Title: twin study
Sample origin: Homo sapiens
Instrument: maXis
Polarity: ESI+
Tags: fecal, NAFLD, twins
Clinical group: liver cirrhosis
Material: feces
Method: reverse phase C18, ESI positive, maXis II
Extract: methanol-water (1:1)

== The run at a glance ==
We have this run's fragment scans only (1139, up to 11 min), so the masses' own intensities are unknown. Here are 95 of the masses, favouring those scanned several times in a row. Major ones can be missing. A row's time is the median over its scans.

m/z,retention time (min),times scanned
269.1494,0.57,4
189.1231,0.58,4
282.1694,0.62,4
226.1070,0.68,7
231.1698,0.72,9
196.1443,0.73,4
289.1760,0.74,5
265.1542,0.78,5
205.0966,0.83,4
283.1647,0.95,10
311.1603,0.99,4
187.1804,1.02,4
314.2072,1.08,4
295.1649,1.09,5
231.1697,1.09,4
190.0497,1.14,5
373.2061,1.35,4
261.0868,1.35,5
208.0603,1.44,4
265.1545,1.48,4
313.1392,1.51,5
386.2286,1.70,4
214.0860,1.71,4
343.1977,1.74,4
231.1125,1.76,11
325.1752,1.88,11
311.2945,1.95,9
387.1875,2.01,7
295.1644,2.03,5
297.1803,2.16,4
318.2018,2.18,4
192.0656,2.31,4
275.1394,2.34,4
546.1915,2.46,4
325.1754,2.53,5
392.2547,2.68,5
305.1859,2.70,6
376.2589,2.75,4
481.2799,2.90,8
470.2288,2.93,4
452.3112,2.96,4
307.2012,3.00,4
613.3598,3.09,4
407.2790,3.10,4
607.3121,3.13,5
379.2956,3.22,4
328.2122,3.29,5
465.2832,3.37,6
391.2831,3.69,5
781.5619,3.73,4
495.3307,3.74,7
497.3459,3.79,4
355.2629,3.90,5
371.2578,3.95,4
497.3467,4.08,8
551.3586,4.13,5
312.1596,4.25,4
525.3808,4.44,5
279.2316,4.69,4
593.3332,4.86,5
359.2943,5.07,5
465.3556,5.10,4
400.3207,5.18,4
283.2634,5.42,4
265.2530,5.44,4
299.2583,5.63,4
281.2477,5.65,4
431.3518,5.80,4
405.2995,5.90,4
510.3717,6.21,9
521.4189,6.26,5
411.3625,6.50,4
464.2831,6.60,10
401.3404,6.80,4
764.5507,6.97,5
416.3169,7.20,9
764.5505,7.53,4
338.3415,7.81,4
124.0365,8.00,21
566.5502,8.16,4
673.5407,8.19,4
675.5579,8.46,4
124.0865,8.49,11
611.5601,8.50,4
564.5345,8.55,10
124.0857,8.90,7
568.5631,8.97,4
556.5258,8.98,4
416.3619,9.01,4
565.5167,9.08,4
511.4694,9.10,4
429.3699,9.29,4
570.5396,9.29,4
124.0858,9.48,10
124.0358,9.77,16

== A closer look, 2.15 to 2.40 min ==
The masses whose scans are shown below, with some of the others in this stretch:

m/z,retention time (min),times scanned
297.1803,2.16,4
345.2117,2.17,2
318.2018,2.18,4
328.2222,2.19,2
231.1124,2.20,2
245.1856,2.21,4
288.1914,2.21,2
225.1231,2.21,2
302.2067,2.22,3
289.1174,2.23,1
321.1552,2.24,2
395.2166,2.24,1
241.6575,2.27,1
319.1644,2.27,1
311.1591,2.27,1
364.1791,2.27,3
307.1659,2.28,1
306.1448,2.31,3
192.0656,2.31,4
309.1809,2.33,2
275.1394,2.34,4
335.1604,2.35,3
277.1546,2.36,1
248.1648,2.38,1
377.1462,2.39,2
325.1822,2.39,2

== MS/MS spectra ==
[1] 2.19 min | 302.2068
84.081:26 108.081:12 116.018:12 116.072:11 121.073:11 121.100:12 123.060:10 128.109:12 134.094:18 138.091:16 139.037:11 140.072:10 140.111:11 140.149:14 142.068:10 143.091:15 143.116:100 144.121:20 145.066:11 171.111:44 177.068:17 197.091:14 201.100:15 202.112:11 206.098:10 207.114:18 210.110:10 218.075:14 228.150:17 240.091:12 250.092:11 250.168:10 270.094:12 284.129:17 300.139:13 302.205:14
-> The ion is C14H28N3O4+. This scan alone may not settle the call.

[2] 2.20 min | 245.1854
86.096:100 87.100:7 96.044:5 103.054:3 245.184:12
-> C12H25N2O3+; most likely C12H24N2O3 as [M+H]+. No structure assigned. Confidence 0.97. Class: Carboxylic acids and derivatives.
Ranked candidates for C12H24N2O3 [M+H]+: Isoleucylisoleucine, CCC(C)C(N)C(=O)NC(C(=O)O)C(C)CC 6%; Leucylleucine, CC(C)CC(N)C(=O)NC(CC(C)C)C(=O)O 5%; H-Leu-Ile-OH, CCC(C)C(NC(=O)C(N)CC(C)C)C(=O)O 5%; H-Ile-Leu-OH, CCC(C)C(N)C(=O)NC(CC(C)C)C(=O)O 4%; none of these 80%
Assigned peaks: 86.096 = C5H12N+; 96.044 = C5H6NO+; 245.184 = precursor

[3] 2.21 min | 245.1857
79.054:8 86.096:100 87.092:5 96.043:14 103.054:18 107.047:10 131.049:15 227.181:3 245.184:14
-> C12H25N2O3+; most likely C12H24N2O3 as [M+H]+. No structure assigned. Confidence 0.90. Class: Carboxylic acids and derivatives.
Ranked candidates for C12H24N2O3 [M+H]+: Leucylleucine, CC(C)CC(N)C(=O)NC(CC(C)C)C(=O)O 26%; H-Leu-Ile-OH, CCC(C)C(NC(=O)C(N)CC(C)C)C(=O)O 13%; H-Ile-Leu-OH, CCC(C)C(N)C(=O)NC(CC(C)C)C(=O)O 3%; none of these 58%
Assigned peaks: 79.054 = C6H7+; 86.096 = C5H12N+; 87.092 = C4H11N2+; 103.054 = C8H7+; 131.049 = C9H7O+; 245.184 = precursor

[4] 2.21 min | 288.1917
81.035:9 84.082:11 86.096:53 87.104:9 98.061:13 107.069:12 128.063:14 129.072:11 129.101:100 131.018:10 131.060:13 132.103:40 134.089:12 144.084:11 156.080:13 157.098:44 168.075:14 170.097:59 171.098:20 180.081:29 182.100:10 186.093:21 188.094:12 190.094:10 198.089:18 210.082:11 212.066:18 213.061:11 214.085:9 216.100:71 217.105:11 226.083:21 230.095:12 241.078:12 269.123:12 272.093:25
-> Best ion formula, uncertain: C13H26N3O4+. This scan alone may not settle the call.

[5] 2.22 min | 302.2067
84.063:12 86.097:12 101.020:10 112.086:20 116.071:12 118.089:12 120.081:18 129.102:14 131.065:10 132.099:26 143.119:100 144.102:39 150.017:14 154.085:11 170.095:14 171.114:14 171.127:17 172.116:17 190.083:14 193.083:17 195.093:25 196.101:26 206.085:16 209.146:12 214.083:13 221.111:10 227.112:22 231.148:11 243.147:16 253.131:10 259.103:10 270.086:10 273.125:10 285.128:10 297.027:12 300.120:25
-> The ion is C14H28N3O4+. This scan alone may not settle the call.

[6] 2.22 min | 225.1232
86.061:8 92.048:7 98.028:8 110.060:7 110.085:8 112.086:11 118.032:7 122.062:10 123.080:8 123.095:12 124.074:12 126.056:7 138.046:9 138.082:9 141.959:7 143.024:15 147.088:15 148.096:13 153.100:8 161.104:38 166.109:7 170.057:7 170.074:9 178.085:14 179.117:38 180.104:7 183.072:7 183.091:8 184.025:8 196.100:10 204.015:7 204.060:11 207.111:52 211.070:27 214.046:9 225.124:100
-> Best ion formula, uncertain: C11H17N2O3+.

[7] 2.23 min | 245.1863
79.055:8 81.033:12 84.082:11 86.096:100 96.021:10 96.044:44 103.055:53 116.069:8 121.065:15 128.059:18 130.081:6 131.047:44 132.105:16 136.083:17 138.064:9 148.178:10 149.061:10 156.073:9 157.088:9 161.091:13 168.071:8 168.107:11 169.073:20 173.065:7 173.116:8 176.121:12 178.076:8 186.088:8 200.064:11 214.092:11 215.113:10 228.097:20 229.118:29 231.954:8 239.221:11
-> Best ion formula, uncertain: C12H25N2O3+. This scan alone may not settle the call.

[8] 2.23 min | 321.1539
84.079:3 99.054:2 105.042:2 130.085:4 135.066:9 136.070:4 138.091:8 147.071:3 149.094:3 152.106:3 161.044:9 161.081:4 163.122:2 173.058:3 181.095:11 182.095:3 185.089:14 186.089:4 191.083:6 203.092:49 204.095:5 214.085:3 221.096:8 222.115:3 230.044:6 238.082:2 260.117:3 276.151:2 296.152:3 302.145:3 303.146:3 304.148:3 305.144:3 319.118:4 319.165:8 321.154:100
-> By mass alone: 161.081 C7H13O4+, 138.091 C8H12NO+, 135.066 C6H7N4+. Formula candidates: C14H25O8+, score 0.16.

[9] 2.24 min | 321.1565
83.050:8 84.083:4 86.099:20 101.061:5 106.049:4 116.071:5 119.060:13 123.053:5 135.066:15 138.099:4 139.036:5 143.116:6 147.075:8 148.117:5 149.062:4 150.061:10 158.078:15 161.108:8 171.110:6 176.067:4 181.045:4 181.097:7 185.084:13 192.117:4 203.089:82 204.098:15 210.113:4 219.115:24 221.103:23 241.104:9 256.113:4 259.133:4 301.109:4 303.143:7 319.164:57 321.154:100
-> By mass alone: 135.066 C6H7N4+, 119.060 C7H7N2+, 106.049 C3H8NO3+.

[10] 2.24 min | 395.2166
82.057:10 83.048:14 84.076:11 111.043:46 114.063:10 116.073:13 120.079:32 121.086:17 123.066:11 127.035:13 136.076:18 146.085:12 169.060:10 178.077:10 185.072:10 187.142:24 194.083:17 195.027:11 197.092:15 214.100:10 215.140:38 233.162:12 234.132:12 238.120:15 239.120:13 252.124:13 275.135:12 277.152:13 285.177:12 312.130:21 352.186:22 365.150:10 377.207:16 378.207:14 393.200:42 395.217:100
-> Mass differences fit H2O to 377.207. By mass alone: 169.060 C7H9N2O3+, 136.076 C8H10NO+, 123.066 C5H7N4+, 121.086 C5H13O3+. Commonly read as 136.076 (tyrosine immonium), though other structures fit. Formula candidates: C19H28N6NaO2+, score 0.27.

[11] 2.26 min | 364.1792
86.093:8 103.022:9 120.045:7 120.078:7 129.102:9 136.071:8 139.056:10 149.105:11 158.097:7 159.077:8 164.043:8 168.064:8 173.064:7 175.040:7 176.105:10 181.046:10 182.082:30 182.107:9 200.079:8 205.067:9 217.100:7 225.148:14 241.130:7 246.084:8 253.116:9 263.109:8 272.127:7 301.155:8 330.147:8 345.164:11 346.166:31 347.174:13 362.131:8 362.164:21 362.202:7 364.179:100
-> By mass alone: 159.077 C6H11N2O3+, 129.102 C6H13N2O+.

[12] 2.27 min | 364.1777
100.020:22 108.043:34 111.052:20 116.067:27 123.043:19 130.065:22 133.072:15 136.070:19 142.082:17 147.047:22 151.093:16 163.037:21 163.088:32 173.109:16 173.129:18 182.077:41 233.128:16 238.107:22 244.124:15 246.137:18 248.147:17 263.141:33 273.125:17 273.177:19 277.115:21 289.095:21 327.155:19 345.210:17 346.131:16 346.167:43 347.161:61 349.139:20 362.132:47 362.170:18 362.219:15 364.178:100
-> Mass differences fit H2O to 346.167. By mass alone: 130.065 C9H8N+. Commonly read as 130.065 (indole methylene), though other structures fit.

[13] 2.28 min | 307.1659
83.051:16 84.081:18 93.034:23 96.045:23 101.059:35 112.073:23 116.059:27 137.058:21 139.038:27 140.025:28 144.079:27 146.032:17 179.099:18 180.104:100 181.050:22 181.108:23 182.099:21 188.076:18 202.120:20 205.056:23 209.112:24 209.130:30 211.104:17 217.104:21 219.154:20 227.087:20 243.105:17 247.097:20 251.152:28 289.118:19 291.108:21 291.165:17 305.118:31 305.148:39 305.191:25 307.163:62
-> By mass alone: 139.038 C7H7O3+, 101.059 C5H9O2+, 96.045 C5H6NO+, 93.034 C6H5O+, 84.081 C5H10N+. Commonly read as 84.081 (lysine or pipecolate immonium), though other structures fit.

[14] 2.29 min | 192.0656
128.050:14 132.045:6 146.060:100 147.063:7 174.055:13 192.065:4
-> Likely (2-oxo-2,3-dihydro-1H-indol-3-yl)acetic acid, O=C(O)CC1C(O)=Nc2ccccc21 (C10H9NO3, [M+H]+). Confidence 0.78. Class: Indoles and derivatives.
Ranked candidates for C10H9NO3 [M+H]+: (2-oxo-2,3-dihydro-1H-indol-3-yl)acetic acid, O=C(O)CC1C(O)=Nc2ccccc21 78%; 4-hydroxy-1,2-dihydroquinoline-2-carboxylic acid, O=C(O)C1C=C(O)c2ccccc2N1 3%; none of these 19%
Assigned peaks: 128.050 = C9H6N+ loss of CH2O2 + H2O; 132.045 = C8H6NO+ loss of C2H4O2; 146.060 = C9H8NO+ loss of CH2O2; 174.055 = C10H8NO2+ loss of H2O; 192.065 = precursor

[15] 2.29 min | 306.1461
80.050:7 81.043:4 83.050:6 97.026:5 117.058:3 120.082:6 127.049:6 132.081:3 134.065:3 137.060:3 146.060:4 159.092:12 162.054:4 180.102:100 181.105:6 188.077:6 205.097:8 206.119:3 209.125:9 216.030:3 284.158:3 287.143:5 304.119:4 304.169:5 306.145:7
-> By mass alone: 159.092 C10H11N2+, 127.049 C5H7N2O2+, 80.050 C5H6N+.

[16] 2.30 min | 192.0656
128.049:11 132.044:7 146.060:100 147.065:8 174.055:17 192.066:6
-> Likely (2-oxo-2,3-dihydro-1H-indol-3-yl)acetic acid, O=C(O)CC1C(O)=Nc2ccccc21 (C10H9NO3, [M+H]+). Confidence 0.78. Class: Indoles and derivatives.
Ranked candidates for C10H9NO3 [M+H]+: (2-oxo-2,3-dihydro-1H-indol-3-yl)acetic acid, O=C(O)CC1C(O)=Nc2ccccc21 78%; 4-hydroxy-1,2-dihydroquinoline-2-carboxylic acid, O=C(O)C1C=C(O)c2ccccc2N1 3%; none of these 19%
Assigned peaks: 128.049 = C9H6N+ loss of CH2O2 + H2O; 132.044 = C8H6NO+ loss of C2H4O2; 146.060 = C9H8NO+ loss of CH2O2; 174.055 = C10H8NO2+ loss of H2O; 192.066 = precursor

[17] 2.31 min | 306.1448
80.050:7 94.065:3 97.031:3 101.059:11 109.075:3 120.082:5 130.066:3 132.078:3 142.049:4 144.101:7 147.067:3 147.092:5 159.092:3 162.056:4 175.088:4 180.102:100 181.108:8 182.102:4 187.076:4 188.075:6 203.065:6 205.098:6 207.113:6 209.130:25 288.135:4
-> Best ion formula, uncertain: C15H20N3O4+. Confidence 0.55.
Assigned peaks: 80.050 = C5H6N+; 101.059 = C5H9O2+; 144.101 = C7H14NO2+; 147.092 = C9H11N2+; 180.102 = C10H14NO2+; 205.098 = C11H13N2O2+; 207.113 = C11H15N2O2+ loss of C4H5NO2

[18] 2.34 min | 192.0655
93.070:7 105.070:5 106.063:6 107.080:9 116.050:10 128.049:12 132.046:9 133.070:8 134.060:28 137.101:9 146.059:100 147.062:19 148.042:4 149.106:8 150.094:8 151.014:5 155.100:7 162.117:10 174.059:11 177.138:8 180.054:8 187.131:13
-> C10H10NO3+; most likely C10H9NO3 as [M+H]+. No structure assigned.

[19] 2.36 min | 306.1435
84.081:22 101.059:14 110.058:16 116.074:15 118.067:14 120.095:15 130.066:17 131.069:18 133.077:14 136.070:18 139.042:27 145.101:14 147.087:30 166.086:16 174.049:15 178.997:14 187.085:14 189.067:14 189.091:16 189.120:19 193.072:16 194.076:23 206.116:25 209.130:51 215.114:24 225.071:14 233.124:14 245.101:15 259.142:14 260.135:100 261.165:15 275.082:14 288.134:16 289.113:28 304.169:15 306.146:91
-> By mass alone: 166.086 C9H12NO2+, 145.101 C11H13+, 84.081 C5H10N+. Commonly read as 84.081 (lysine or pipecolate immonium), though other structures fit.

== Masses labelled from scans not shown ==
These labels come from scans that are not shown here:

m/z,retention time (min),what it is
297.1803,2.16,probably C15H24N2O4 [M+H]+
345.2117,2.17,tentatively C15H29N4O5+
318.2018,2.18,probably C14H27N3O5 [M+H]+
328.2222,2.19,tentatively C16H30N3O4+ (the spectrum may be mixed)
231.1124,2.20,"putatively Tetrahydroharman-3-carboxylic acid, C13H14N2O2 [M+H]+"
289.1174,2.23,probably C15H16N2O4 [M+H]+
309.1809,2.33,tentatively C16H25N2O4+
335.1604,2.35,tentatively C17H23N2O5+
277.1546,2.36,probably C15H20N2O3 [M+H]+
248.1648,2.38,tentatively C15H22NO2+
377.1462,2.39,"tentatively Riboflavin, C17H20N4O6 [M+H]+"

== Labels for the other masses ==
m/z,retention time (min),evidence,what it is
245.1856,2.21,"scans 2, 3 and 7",probably C12H24N2O3 [M+H]+
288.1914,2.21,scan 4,tentatively C13H26N3O4+
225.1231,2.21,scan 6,tentatively C11H17N2O3+
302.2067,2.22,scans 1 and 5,probably C14H28N3O4+
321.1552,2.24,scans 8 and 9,unassigned
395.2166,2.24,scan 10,unassigned
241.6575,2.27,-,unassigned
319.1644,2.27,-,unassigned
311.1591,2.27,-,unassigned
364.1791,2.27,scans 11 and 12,unassigned
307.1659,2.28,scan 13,unassigned
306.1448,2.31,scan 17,tentatively C15H20N3O4+
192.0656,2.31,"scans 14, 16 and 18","likely (2-oxo-2,3-dihydro-1H-indol-3-yl)acetic acid, C10H9NO3 [M+H]+"
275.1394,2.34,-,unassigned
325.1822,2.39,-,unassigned